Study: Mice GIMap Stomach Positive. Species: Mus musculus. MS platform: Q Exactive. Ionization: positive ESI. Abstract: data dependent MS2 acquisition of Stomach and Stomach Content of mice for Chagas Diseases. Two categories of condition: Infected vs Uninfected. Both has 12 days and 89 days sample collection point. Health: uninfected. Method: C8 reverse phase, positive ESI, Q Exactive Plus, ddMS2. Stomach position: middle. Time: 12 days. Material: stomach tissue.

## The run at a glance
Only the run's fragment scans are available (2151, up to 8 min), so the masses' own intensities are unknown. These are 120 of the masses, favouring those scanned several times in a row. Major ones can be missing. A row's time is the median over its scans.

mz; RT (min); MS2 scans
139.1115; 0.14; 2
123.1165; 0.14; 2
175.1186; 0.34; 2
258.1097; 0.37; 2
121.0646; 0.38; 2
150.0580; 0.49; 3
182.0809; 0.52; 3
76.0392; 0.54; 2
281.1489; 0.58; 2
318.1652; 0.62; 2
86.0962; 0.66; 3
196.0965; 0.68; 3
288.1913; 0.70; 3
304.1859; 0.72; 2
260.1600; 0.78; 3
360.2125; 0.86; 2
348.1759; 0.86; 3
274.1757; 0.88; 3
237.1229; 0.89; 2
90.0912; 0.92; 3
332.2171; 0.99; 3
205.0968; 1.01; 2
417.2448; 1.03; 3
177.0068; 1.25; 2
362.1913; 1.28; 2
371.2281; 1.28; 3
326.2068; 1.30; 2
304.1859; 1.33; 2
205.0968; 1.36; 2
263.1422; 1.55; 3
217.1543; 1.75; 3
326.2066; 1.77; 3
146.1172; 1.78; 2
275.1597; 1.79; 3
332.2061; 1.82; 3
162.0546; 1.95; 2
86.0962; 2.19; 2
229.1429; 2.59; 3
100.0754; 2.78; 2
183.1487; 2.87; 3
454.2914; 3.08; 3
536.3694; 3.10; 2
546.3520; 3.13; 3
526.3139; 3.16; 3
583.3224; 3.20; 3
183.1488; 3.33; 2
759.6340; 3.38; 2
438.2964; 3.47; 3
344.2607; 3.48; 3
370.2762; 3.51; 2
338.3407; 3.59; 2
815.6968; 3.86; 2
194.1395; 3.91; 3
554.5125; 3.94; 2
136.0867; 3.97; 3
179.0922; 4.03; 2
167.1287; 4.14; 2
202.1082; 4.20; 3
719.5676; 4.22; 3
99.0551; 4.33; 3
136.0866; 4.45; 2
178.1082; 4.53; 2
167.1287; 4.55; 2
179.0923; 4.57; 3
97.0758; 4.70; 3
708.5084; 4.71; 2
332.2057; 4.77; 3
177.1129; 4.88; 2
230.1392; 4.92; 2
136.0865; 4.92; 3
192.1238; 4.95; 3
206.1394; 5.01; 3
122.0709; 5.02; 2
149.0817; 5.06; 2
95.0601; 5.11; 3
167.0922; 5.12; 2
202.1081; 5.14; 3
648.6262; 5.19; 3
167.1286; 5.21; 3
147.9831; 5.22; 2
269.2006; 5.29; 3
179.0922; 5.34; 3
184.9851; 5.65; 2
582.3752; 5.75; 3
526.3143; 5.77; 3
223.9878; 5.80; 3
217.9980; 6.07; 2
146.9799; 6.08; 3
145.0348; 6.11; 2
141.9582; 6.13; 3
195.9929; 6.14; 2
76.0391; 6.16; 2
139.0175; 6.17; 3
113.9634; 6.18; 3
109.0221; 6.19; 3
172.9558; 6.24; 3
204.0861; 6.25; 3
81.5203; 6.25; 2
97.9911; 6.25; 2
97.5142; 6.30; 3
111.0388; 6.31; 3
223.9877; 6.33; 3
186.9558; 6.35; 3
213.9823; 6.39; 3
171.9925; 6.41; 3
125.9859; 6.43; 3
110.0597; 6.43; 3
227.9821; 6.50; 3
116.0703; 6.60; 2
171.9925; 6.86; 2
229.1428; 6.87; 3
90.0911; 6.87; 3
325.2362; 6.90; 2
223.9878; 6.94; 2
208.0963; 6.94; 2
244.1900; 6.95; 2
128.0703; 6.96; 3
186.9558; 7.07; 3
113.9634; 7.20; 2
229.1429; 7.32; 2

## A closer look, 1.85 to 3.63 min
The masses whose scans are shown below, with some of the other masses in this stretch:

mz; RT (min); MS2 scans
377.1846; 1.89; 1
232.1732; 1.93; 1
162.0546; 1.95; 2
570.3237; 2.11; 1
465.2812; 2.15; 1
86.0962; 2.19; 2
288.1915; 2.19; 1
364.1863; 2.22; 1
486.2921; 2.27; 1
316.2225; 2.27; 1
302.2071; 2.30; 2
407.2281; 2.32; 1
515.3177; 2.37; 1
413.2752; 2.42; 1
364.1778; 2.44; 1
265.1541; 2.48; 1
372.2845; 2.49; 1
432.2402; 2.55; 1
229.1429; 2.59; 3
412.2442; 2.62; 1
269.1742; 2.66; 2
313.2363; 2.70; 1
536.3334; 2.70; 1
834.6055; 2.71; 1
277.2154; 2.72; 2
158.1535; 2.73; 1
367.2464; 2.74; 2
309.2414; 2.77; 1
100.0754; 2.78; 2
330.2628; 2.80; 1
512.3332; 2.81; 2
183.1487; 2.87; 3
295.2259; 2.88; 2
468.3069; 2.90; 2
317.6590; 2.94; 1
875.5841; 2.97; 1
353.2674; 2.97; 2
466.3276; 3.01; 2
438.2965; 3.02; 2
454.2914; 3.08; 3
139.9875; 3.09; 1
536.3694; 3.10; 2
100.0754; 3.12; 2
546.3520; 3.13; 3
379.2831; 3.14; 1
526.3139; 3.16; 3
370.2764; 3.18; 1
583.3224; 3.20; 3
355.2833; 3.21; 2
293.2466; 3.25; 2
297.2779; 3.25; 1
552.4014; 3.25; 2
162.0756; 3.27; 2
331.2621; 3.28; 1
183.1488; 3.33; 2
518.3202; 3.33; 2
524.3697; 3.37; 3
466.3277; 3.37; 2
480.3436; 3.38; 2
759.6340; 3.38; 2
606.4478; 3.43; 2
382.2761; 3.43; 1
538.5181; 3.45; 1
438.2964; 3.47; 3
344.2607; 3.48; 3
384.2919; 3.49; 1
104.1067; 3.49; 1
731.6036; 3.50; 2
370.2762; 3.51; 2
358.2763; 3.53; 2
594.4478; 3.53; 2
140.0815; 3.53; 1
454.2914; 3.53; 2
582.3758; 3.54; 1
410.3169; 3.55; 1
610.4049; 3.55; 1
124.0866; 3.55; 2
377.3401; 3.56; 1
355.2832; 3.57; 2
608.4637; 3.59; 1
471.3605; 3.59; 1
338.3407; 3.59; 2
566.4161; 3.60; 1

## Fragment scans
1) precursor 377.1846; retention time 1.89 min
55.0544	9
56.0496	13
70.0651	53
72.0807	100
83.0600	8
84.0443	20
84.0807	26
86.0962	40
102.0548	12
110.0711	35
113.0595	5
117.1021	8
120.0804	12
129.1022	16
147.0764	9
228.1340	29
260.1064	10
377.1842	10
Ion C15H29N4O5S+, likely [M+H]+ of C15H28N4O5S; structure open. Confidence 0.93.
Annotated peaks:
  55.0544 C4H7+
  56.0496 C3H6N+
  70.0651 C4H8N+
  72.0807 C4H10N+
  83.0600 C4H7N2+
  84.0443 C4H6NO+
  84.0807 C5H10N+
  86.0962 C5H12N+
  102.0548 C4H8NO2+
  110.0711 C5H8N3+
  113.0595 C6H9O2+
  117.1021 C5H13N2O+
  120.0804 C8H10N+
  129.1022 C6H13N2O+
  147.0764 C5H11N2O3+
  228.1340 C10H18N3O3+
  260.1064 C10H18N3O3S+
  377.1842 C15H29N4O5S+ precursor

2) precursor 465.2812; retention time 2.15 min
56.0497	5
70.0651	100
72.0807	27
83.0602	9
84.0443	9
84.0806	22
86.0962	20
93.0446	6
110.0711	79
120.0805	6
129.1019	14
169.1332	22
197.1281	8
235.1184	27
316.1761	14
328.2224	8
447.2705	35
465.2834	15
Ion C22H37N6O5+, likely [M+H]+ of C22H36N6O5; structure open. Confidence 0.96.
Ranked candidates for C22H36N6O5 [M+H]+:
  8% CCC(C)C(NC(=O)C(NC(=O)C1CCCN1C(=O)C(N)Cc1cnc[nH]1)C(C)C)C(=O)O (in silico)
  7% CC(C)CC(NC(=O)C(NC(=O)C1CCCN1C(=O)C(N)Cc1cnc[nH]1)C(C)C)C(=O)O (in silico)
  85% something else
Annotated peaks:
  56.0497 C3H6N+
  70.0651 C4H8N+
  72.0807 C4H10N+
  83.0602 C4H7N2+
  84.0443 C4H6NO+
  84.0806 C5H10N+
  86.0962 C5H12N+
  93.0446 C5H5N2+
  110.0711 C5H8N3+
  120.0805 C8H10N+
  129.1019 C6H13N2O+
  169.1332 C9H17N2O+
  197.1281 C10H17N2O2+
  235.1184 C11H15N4O2+
  316.1761 C16H22N5O2+
  328.2224 C16H30N3O4+
  447.2705 C22H35N6O4+
  465.2834 C22H37N6O5+ precursor

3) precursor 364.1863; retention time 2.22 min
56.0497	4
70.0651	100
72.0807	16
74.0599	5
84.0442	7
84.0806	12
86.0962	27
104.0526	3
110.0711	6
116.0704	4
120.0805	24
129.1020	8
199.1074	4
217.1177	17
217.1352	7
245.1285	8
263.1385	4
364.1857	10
Ion C18H26N3O5+, likely [M+H]+ of C18H25N3O5; structure open. A better scan would help confirm this. Confidence 0.87.
Annotated peaks:
  56.0497 C3H6N+
  70.0651 C4H8N+
  72.0807 C4H10N+
  74.0599 C3H8NO+
  84.0442 C4H6NO+
  84.0806 C5H10N+
  86.0962 C5H12N+
  110.0711 C5H8N3+
  116.0704 C5H10NO2+
  120.0805 C8H10N+
  129.1020 C6H13N2O+
  217.1177 C9H17N2O4+
  245.1285 C14H17N2O2+
  364.1857 C18H26N3O5+ precursor

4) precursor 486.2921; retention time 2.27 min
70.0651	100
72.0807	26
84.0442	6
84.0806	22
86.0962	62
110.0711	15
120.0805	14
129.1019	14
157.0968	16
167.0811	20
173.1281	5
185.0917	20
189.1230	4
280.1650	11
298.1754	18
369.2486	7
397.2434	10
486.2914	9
Ion C22H40N5O7+, likely [M+H]+ of C22H39N5O7; structure open. Confidence 0.92.
Ranked candidates for C22H39N5O7 [M+H]+:
  7% CCC(C)C(NC(=O)C(CCCCN)NC(=O)C(CCC(=O)O)NC(=O)C1CCCN1)C(=O)O (in silico)
  5% CC(C)CC(NC(=O)C(CCCCN)NC(=O)C(CCC(=O)O)NC(=O)C1CCCN1)C(=O)O (in silico)
  88% something else
Annotated peaks:
  70.0651 C4H8N+
  72.0807 C4H10N+
  84.0442 C4H6NO+
  84.0806 C5H10N+
  86.0962 C5H12N+
  110.0711 C5H8N3+
  120.0805 C8H10N+
  129.1019 C6H13N2O+
  157.0968 C7H13N2O2+
  167.0811 C8H11N2O2+
  173.1281 C8H17N2O2+
  185.0917 C8H13N2O3+
  280.1650 C14H22N3O3+
  298.1754 C14H24N3O4+
  369.2486 C18H33N4O4+
  397.2434 C19H33N4O5+
  486.2914 C22H40N5O7+ precursor

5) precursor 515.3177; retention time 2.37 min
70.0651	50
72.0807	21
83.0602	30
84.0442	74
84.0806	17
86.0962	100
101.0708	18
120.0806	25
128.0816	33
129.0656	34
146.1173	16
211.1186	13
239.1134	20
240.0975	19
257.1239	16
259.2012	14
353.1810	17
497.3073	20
Ion C23H43N6O7+, likely [M+H]+ of C23H42N6O7; structure open. Confidence 0.92.
Annotated peaks:
  70.0651 C4H8N+
  72.0807 C4H10N+
  83.0602 C4H7N2+
  84.0442 C4H6NO+
  84.0806 C5H10N+
  86.0962 C5H12N+
  101.0708 C4H9N2O+
  120.0806 C8H10N+
  128.0816 C5H10N3O+
  129.0656 C5H9N2O2+
  146.1173 C7H16NO2+
  211.1186 C9H15N4O2+
  239.1134 C10H15N4O3+
  240.0975 C10H14N3O4+
  257.1239 C10H17N4O4+
  259.2012 C13H27N2O3+
  353.1810 C16H25N4O5+
  497.3073 C23H41N6O6+

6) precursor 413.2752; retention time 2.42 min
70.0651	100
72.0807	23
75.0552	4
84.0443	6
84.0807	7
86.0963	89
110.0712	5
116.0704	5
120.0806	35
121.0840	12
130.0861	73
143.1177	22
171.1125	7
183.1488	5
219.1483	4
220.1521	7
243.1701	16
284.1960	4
Ion C20H37N4O5+, likely [M+H]+ of C20H36N4O5; structure open. A better scan would help confirm this. Confidence 0.89.
Annotated peaks:
  70.0651 C4H8N+
  72.0807 C4H10N+
  75.0552 C2H7N2O+
  84.0443 C4H6NO+
  84.0807 C5H10N+
  86.0963 C5H12N+
  110.0712 C5H8N3+
  116.0704 C5H10NO2+
  120.0806 C8H10N+
  130.0861 C6H12NO2+
  143.1177 C7H15N2O+
  171.1125 C8H15N2O2+
  183.1488 C10H19N2O+
  219.1483 C13H19N2O+
  243.1701 C12H23N2O3+
  284.1960 C14H26N3O3+

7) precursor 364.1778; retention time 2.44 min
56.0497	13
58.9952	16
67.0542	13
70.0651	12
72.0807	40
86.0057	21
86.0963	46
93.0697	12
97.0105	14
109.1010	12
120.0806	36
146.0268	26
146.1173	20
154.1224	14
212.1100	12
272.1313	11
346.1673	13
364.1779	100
Ion C16H30NO6S+, likely [M+H]+ of C16H29NO6S; structure open. Confidence 0.94. Likely class: Carboxylic acids and derivatives.
Ranked candidates for C16H29NO6S [M+H]+:
  17% COC(=O)C1CSC(CCCCCCCC(=O)OCC(O)CO)N1 (in silico)
  83% something else
Annotated peaks:
  56.0497 C3H6N+
  58.9952 C2H3S+
  67.0542 C5H7+
  70.0651 C4H8N+
  72.0807 C4H10N+
  86.0057 C3H4NS+
  86.0963 C5H12N+
  93.0697 C7H9+
  97.0105 C5H5S+
  109.1010 C8H13+
  120.0806 C8H10N+
  146.0268 C5H8NO2S+
  146.1173 C7H16NO2+
  154.1224 C9H16NO+
  212.1100 C11H18NOS+
  272.1313 C13H22NO3S+
  346.1673 C16H28NO5S+
  364.1779 C16H30NO6S+ precursor

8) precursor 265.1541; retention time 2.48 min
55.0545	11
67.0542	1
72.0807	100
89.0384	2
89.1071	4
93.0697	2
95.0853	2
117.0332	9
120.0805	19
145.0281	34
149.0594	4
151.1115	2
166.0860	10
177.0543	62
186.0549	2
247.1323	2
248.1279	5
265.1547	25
Formula C14H20N2O3, ion [M+H]+. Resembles Feruloylputrescine (COc1cc(C=CC(=O)NCCCCN)ccc1O) but not peak for peak; possibly an isomer. The spectrum does not separate it from Valylphenylalanine (CC(C)C(N)C(=O)NC(Cc1ccccc1)C(=O)O).
Annotated peaks:
  72.0807 C4H10N+
  89.0384 C7H5+
  89.1071 C4H13N2+
  117.0332 C8H5O+
  145.0281 C9H5O2+
  149.0594 C9H9O2+
  177.0543 C10H9O3+
  248.1279 C14H18NO3+
  265.1547 C14H21N2O3+ precursor

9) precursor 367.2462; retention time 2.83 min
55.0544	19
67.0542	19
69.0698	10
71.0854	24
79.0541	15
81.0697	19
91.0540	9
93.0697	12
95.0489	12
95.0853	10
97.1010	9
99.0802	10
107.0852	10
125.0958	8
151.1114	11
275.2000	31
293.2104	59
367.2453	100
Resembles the [M+H-H2O]+ spectrum of FA 18:2;O3 (m/z 311.2217); the precursor differs by +C3H4O. Ion formula C21H35O5+. Treat the relationship as a lead only.
Annotated peaks:
  55.0544 C4H7+
  67.0542 C5H7+
  69.0698 C5H9+
  79.0541 C6H7+
  81.0697 C6H9+
  91.0540 C7H7+
  93.0697 C7H9+
  95.0489 C6H7O+
  95.0853 C7H11+
  97.1010 C7H13+
  107.0852 C8H11+
  125.0958 C8H13O+
  151.1114 C10H15O+
  275.2000 C18H27O2+
  293.2104 C18H29O3+
  367.2453 C21H35O5+ precursor

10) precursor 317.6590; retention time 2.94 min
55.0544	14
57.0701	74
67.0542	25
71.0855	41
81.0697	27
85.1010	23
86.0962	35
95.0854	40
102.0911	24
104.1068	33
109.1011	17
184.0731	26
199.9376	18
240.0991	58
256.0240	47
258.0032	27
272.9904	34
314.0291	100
By mass alone: 109.1011 C8H13+, 104.1068 C5H14NO+, 102.0911 C5H12NO+, 95.0854 C7H11+, 86.0962 C5H12N+, 85.1010 C6H13+, 81.0697 C6H9+, 71.0855 C5H11+, 67.0542 C5H7+, 57.0701 C4H9+, 55.0544 C4H7+. Commonly read as 104.1068 (choline), though other structures fit.

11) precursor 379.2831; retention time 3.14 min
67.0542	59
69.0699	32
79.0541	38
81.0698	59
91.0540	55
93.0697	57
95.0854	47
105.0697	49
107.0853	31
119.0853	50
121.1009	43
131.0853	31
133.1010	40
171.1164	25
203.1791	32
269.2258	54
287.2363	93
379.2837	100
The ion is C23H39O4+. Confidence 1.00. Likely class: Glycerolipids.
Annotated peaks:
  67.0542 C5H7+
  69.0699 C5H9+
  79.0541 C6H7+
  81.0698 C6H9+
  91.0540 C7H7+
  93.0697 C7H9+
  95.0854 C7H11+
  105.0697 C8H9+
  107.0853 C8H11+
  119.0853 C9H11+
  121.1009 C9H13+
  131.0853 C10H11+
  133.1010 C10H13+
  171.1164 C13H15+
  203.1791 C15H23+
  269.2258 C20H29+
  287.2363 C20H31O+
  379.2837 C23H39O4+ precursor

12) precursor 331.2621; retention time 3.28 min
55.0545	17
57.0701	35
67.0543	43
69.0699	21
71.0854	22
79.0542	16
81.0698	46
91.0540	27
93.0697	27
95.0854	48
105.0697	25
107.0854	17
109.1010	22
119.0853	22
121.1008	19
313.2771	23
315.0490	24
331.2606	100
The ion is C22H35O2+. Confidence 0.99.
Annotated peaks:
  55.0545 C4H7+
  57.0701 C4H9+
  67.0543 C5H7+
  69.0699 C5H9+
  71.0854 C5H11+
  79.0542 C6H7+
  81.0698 C6H9+
  91.0540 C7H7+
  93.0697 C7H9+
  95.0854 C7H11+
  105.0697 C8H9+
  107.0854 C8H11+
  109.1010 C8H13+
  119.0853 C9H11+
  121.1008 C9H13+
  331.2606 C22H35O2+ precursor

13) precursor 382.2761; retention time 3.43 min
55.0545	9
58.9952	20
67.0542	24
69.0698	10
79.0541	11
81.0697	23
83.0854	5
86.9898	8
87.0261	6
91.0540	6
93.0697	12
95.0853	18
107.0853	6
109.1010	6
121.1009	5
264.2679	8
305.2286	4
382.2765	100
Tentative composition C22H40NO2S+. Confidence 0.51.
Ranked candidates for C22H39NO2S [M+H]+:
  15% CCCCCC=CCC=CCCCCCCCC1NC(C(=O)OC)CS1 (in silico)
  85% something else
Annotated peaks:
  55.0545 C4H7+
  58.9952 C2H3S+
  67.0542 C5H7+
  69.0698 C5H9+
  79.0541 C6H7+
  81.0697 C6H9+
  83.0854 C6H11+
  86.9898 C3H3OS+
  87.0261 C4H7S+
  91.0540 C7H7+
  93.0697 C7H9+
  95.0853 C7H11+
  107.0853 C8H11+
  109.1010 C8H13+
  121.1009 C9H13+
  264.2679 C18H34N+
  305.2286 C20H33S+
  382.2765 C22H40NO2S+ precursor

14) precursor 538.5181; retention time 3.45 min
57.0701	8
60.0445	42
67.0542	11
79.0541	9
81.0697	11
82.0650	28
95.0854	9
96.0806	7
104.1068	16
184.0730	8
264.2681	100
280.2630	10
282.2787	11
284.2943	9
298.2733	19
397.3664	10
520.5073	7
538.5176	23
The fragments point to ceramide: Cer 18:1;O2/16:0, C34H67NO3, [M+H]+.
Annotated peaks:
  57.0701 C4H9+
  60.0445 C2H6NO+
  67.0542 C5H7+
  79.0541 C6H7+
  81.0697 C6H9+
  82.0650 C5H8N+
  95.0854 C7H11+
  96.0806 C6H10N+
  264.2681 C18H34N+
  280.2630 C18H34NO+
  282.2787 C18H36NO+
  284.2943 C18H38NO+
  298.2733 C18H36NO2+
  397.3664 C25H49O3+
  520.5073 C34H66NO2+
  538.5176 C34H68NO3+ precursor

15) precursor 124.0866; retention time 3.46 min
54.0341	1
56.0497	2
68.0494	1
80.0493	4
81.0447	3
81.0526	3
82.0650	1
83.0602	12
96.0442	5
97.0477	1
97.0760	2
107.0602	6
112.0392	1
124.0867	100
The ion is C6H10N3+. Confidence 1.00.
Annotated peaks:
  54.0341 C3H4N+
  56.0497 C3H6N+
  68.0494 C4H6N+
  80.0493 C5H6N+
  81.0447 C4H5N2+
  82.0650 C5H8N+
  83.0602 C4H7N2+
  97.0760 C5H9N2+
  107.0602 C6H7N2+
  124.0867 C6H10N3+ precursor

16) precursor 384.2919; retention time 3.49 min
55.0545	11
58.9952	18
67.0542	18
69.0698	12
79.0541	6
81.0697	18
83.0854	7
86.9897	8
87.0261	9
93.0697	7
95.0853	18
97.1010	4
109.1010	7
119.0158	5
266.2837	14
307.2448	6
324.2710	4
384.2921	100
Tentative composition C22H42NO2S+. Confidence 0.67.
Ranked candidates for C22H41NO2S [M+H]+:
  19% CCCCCCCCC=CCCCCCCCC1NC(C(=O)OC)CS1 (in silico)
  81% something else
Annotated peaks:
  55.0545 C4H7+
  58.9952 C2H3S+
  67.0542 C5H7+
  69.0698 C5H9+
  79.0541 C6H7+
  81.0697 C6H9+
  83.0854 C6H11+
  86.9897 C3H3OS+
  87.0261 C4H7S+
  93.0697 C7H9+
  95.0853 C7H11+
  97.1010 C7H13+
  109.1010 C8H13+
  119.0158 C4H7O2S+
  266.2837 C18H36N+
  307.2448 C20H35S+
  324.2710 C20H38NS+
  384.2921 C22H42NO2S+ precursor

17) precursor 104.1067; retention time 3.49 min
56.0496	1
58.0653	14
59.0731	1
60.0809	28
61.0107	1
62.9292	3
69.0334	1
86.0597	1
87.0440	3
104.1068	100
The ion is C5H14NO+. May be an in-source fragment. Confidence 1.00.
Annotated peaks:
  58.0653 C3H8N+
  60.0809 C3H10N+
  104.1068 C5H14NO+ precursor

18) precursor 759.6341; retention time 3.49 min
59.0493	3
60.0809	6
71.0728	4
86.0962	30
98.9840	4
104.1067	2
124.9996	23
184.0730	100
Fragments are those of a sphingomyelin. Mass fits SM 38:1;O2, C43H87N2O6P, as [M+H]+.
Annotated peaks:
  60.0809 C3H10N+
  86.0962 C5H12N+
  98.9840 H4O4P+
  124.9996 C2H6O4P+
  184.0730 C5H15NO4P+

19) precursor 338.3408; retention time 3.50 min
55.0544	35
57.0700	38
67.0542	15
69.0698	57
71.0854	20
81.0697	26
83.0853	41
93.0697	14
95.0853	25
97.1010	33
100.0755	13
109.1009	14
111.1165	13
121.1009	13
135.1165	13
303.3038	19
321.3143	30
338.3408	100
C22H43NO, seen as [M+H]+: FA 22:1 amide.
Annotated peaks:
  55.0544 C4H7+
  57.0700 C4H9+
  67.0542 C5H7+
  69.0698 C5H9+
  71.0854 C5H11+
  81.0697 C6H9+
  83.0853 C6H11+
  93.0697 C7H9+
  95.0853 C7H11+
  97.1010 C7H13+
  100.0755 C5H10NO+
  109.1009 C8H13+
  111.1165 C8H15+
  121.1009 C9H13+
  135.1165 C10H15+
  303.3038 C22H39+
  321.3143 C22H41O+
  338.3408 C22H44NO+ precursor

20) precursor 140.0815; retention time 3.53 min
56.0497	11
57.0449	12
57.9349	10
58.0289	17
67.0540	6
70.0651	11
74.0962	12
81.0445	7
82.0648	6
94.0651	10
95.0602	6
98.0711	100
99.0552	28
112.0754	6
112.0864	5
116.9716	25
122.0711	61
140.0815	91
Ion C6H10N3O+, likely [M+H]+ of C6H9N3O; structure open. Confidence 0.84.
Annotated peaks:
  56.0497 C3H6N+
  57.0449 C2H5N2+
  58.0289 C2H4NO+
  67.0540 C5H7+
  70.0651 C4H8N+
  81.0445 C4H5N2+
  82.0648 C5H8N+
  95.0602 C5H7N2+
  98.0711 C4H8N3+
  99.0552 C4H7N2O+
  112.0864 C5H10N3+
  122.0711 C6H8N3+
  140.0815 C6H10N3O+ precursor

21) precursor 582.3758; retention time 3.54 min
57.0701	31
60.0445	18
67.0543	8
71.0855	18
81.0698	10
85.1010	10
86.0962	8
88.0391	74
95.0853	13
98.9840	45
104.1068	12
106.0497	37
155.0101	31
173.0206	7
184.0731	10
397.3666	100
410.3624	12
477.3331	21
[M+H]+ of LPS 22:0, C28H56NO9P. Confidence 0.95.
Annotated peaks:
  57.0701 C4H9+
  60.0445 C2H6NO+
  67.0543 C5H7+
  71.0855 C5H11+
  81.0698 C6H9+
  85.1010 C6H13+
  86.0962 C5H12N+
  88.0391 C3H6NO2+
  95.0853 C7H11+
  98.9840 H4O4P+
  104.1068 C5H14NO+
  106.0497 C3H8NO3+
  155.0101 C3H8O5P+
  173.0206 C3H10O6P+
  184.0731 C5H15NO4P+
  397.3666 C25H49O3+
  410.3624 C25H48NO3+
  477.3331 C25H50O6P+

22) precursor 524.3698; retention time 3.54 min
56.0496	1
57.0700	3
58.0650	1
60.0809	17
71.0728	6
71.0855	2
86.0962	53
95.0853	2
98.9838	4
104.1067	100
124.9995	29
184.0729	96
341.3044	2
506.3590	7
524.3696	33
Lipid: LPC 18:0 (C26H54NO7P, [M+H]+).
Annotated peaks:
  60.0809 C3H10N+
  86.0962 C5H12N+
  104.1067 C5H14NO+
  124.9995 C2H6O4P+
  184.0729 C5H15NO4P+
  506.3590 C26H53NO6P+
  524.3696 C26H55NO7P+ precursor

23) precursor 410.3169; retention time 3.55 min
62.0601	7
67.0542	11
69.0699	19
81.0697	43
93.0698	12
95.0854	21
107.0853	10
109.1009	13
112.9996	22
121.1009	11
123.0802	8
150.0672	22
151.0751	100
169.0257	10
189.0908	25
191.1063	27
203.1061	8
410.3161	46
The ion is best explained as C28H42O2+.
Annotated peaks:
  67.0542 C5H7+
  69.0699 C5H9+
  81.0697 C6H9+
  93.0698 C7H9+
  95.0854 C7H11+
  107.0853 C8H11+
  109.1009 C8H13+
  121.1009 C9H13+
  123.0802 C8H11O+
  150.0672 C9H10O2+•
  151.0751 C9H11O2+
  189.0908 C12H13O2+
  191.1063 C12H15O2+
  203.1061 C13H15O2+
  410.3161 C28H42O2+ precursor

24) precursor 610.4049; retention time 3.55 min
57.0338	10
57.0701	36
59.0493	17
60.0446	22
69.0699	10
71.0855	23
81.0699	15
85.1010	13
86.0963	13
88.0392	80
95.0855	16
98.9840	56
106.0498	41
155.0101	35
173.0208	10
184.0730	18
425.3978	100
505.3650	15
[M+H]+ of LPS 24:0, C30H60NO9P. Confidence 0.94.
Annotated peaks:
  57.0338 C3H5O+
  57.0701 C4H9+
  59.0493 C3H7O+
  60.0446 C2H6NO+
  69.0699 C5H9+
  71.0855 C5H11+
  81.0699 C6H9+
  85.1010 C6H13+
  86.0963 C5H12N+
  88.0392 C3H6NO2+
  95.0855 C7H11+
  98.9840 H4O4P+
  106.0498 C3H8NO3+
  155.0101 C3H8O5P+
  173.0208 C3H10O6P+
  184.0730 C5H15NO4P+
  425.3978 C27H53O3+
  505.3650 C27H54O6P+

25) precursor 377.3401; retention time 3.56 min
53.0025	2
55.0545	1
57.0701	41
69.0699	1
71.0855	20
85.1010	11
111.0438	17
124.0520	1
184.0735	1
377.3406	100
The ion is C25H45O2+. Confidence 1.00. Likely class: Phenols.
Annotated peaks:
  53.0025 C3HO+
  57.0701 C4H9+
  71.0855 C5H11+
  85.1010 C6H13+
  111.0438 C6H7O2+
  377.3406 C25H45O2+ precursor

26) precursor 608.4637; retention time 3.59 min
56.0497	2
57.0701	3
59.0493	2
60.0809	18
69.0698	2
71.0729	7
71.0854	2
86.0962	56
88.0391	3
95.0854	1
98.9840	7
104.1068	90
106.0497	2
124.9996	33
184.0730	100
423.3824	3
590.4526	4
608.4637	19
[M+H]+ of LPC 24:0, C32H66NO7P (rule-based lipid annotation).
Annotated peaks:
  60.0809 C3H10N+
  86.0962 C5H12N+
  98.9840 H4O4P+
  104.1068 C5H14NO+
  124.9996 C2H6O4P+
  184.0730 C5H15NO4P+
  590.4526 C32H65NO6P+
  608.4637 C32H67NO7P+ precursor

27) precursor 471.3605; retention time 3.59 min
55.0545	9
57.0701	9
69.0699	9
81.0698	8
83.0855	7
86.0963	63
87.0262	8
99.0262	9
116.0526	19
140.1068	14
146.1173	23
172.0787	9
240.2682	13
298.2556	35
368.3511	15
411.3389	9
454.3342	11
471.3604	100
Tentative composition C26H51N2O3S+. Confidence 0.66.
Ranked candidates for C26H50N2O3S [M+H]+:
  12% CCCCCCCCCCCCCCCC1NC(C(=O)NC(CC(C)C)C(=O)OC)CS1 (in silico)
  88% something else
Annotated peaks:
  55.0545 C4H7+
  57.0701 C4H9+
  69.0699 C5H9+
  81.0698 C6H9+
  83.0855 C6H11+
  86.0963 C5H12N+
  87.0262 C4H7S+
  99.0262 C5H7S+
  116.0526 C5H10NS+
  140.1068 C8H14NO+
  146.1173 C7H16NO2+
  172.0787 C8H14NOS+
  240.2682 C16H34N+
  298.2556 C18H36NS+
  368.3511 C23H46NO2+
  411.3389 C24H47N2OS+
  454.3342 C26H48NO3S+
  471.3604 C26H51N2O3S+ precursor

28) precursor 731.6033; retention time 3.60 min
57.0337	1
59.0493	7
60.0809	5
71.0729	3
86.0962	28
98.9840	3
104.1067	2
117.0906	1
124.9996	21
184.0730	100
[M+H]+ of SM 36:1;O2, C41H83N2O6P (rule-based lipid annotation).
Annotated peaks:
  59.0493 C3H7O+
  60.0809 C3H10N+
  86.0962 C5H12N+
  124.9996 C2H6O4P+
  184.0730 C5H15NO4P+

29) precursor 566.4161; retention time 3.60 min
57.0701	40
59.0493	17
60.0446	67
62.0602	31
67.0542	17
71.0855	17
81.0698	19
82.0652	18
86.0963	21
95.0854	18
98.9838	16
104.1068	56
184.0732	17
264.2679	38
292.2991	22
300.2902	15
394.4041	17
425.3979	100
The ion is C29H61NO7P+. Confidence 0.99.
Annotated peaks:
  57.0701 C4H9+
  59.0493 C3H7O+
  60.0446 C2H6NO+
  62.0602 C2H8NO+
  67.0542 C5H7+
  71.0855 C5H11+
  81.0698 C6H9+
  82.0652 C5H8N+
  86.0963 C5H12N+
  95.0854 C7H11+
  98.9838 H4O4P+
  104.1068 C5H14NO+
  184.0732 C5H15NO4P+
  264.2679 C18H34N+
  292.2991 C20H38N+
  300.2902 C18H38NO2+
  394.4041 C26H52NO+
  425.3979 C27H53O3+

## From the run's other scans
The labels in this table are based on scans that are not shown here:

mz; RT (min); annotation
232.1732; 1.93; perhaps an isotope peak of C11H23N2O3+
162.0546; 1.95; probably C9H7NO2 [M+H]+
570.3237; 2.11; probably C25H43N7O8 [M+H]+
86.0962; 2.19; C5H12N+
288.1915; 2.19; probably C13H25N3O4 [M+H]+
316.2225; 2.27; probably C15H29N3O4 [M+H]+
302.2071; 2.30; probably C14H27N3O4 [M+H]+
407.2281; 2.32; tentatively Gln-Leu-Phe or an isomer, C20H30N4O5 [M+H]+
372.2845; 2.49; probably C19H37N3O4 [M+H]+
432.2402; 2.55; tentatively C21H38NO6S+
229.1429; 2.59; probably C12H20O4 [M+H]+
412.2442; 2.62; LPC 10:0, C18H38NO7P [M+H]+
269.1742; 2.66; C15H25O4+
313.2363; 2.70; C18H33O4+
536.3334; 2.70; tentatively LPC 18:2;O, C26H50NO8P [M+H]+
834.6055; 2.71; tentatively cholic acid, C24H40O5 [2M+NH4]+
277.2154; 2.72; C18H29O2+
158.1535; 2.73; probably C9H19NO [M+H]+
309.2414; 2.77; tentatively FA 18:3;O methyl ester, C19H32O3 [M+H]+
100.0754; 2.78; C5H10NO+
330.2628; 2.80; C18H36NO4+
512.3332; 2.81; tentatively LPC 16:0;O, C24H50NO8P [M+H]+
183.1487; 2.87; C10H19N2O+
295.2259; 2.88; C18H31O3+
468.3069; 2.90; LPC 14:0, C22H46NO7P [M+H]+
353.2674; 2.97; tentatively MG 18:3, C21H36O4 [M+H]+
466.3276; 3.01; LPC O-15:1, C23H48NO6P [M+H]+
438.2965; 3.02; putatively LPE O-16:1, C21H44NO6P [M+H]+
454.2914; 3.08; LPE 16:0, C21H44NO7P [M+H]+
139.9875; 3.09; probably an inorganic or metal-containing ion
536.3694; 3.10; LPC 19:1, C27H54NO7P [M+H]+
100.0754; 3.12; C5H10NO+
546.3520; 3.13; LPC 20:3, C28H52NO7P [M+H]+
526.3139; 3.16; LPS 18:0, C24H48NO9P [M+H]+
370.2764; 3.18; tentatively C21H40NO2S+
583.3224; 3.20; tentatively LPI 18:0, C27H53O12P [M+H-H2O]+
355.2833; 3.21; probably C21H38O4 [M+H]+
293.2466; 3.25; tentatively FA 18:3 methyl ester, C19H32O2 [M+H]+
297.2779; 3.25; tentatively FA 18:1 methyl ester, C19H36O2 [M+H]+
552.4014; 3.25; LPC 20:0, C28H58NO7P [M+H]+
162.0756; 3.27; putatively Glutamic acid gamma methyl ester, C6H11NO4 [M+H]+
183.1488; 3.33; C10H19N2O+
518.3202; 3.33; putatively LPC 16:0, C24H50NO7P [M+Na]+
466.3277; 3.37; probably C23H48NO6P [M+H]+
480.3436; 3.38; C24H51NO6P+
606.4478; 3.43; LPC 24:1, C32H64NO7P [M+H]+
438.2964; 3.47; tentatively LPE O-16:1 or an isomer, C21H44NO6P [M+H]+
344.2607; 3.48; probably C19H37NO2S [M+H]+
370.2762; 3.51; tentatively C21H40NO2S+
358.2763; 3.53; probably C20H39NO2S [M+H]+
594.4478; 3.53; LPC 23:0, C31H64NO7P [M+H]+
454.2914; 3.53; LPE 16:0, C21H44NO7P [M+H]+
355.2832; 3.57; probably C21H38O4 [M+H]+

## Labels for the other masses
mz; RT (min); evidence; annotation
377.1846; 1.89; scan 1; probably C15H28N4O5S [M+H]+
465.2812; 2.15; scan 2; probably C22H36N6O5 [M+H]+
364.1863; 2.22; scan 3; probably C18H25N3O5 [M+H]+
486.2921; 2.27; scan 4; probably C22H39N5O7 [M+H]+
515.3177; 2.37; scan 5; probably C23H42N6O7 [M+H]+
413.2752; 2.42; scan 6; probably C20H36N4O5 [M+H]+
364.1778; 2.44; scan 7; probably C16H29NO6S [M+H]+
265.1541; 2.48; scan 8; tentatively Feruloylputrescine or an isomer, C14H20N2O3 [M+H]+
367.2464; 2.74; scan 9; C21H35O5+
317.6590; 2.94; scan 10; no label
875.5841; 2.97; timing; probably [2M+H]+ of the molecule that gives 438.2965 (putatively LPE O-16:1)
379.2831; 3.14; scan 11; C23H39O4+
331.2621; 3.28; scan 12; C22H35O2+
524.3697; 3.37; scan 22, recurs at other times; LPC 18:0, C26H54NO7P [M+H]+ (perhaps background, or a peak's tail)
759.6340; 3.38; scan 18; SM 38:1;O2, C43H87N2O6P [M+H]+
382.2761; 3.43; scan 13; tentatively C22H40NO2S+
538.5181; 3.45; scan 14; Cer 18:1;O2/16:0, C34H67NO3 [M+H]+
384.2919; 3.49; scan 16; tentatively C22H42NO2S+
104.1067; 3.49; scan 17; C5H14NO+
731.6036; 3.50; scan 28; SM 36:1;O2, C41H83N2O6P [M+H]+
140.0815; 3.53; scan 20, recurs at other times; probably C6H9N3O [M+H]+ (perhaps background, or a peak's tail)
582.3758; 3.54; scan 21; LPS 22:0, C28H56NO9P [M+H]+
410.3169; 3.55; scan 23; C28H42O2+
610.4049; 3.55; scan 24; LPS 24:0, C30H60NO9P [M+H]+
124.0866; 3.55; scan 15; C6H10N3+
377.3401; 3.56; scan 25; C25H45O2+
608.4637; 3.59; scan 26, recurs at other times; LPC 24:0, C32H66NO7P [M+H]+ (perhaps background, or a peak's tail)
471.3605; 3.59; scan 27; tentatively C26H51N2O3S+
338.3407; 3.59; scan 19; putatively FA 22:1 amide, C22H43NO [M+H]+, usually a lab contaminant
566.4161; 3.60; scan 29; C29H61NO7P+

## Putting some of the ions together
- At 3.02 min, 2 masses probably come from one molecule, putatively LPE O-16:1 (C21H44NO6P): 438.2965 [M+H]+ and 875.5841 [2M+H]+.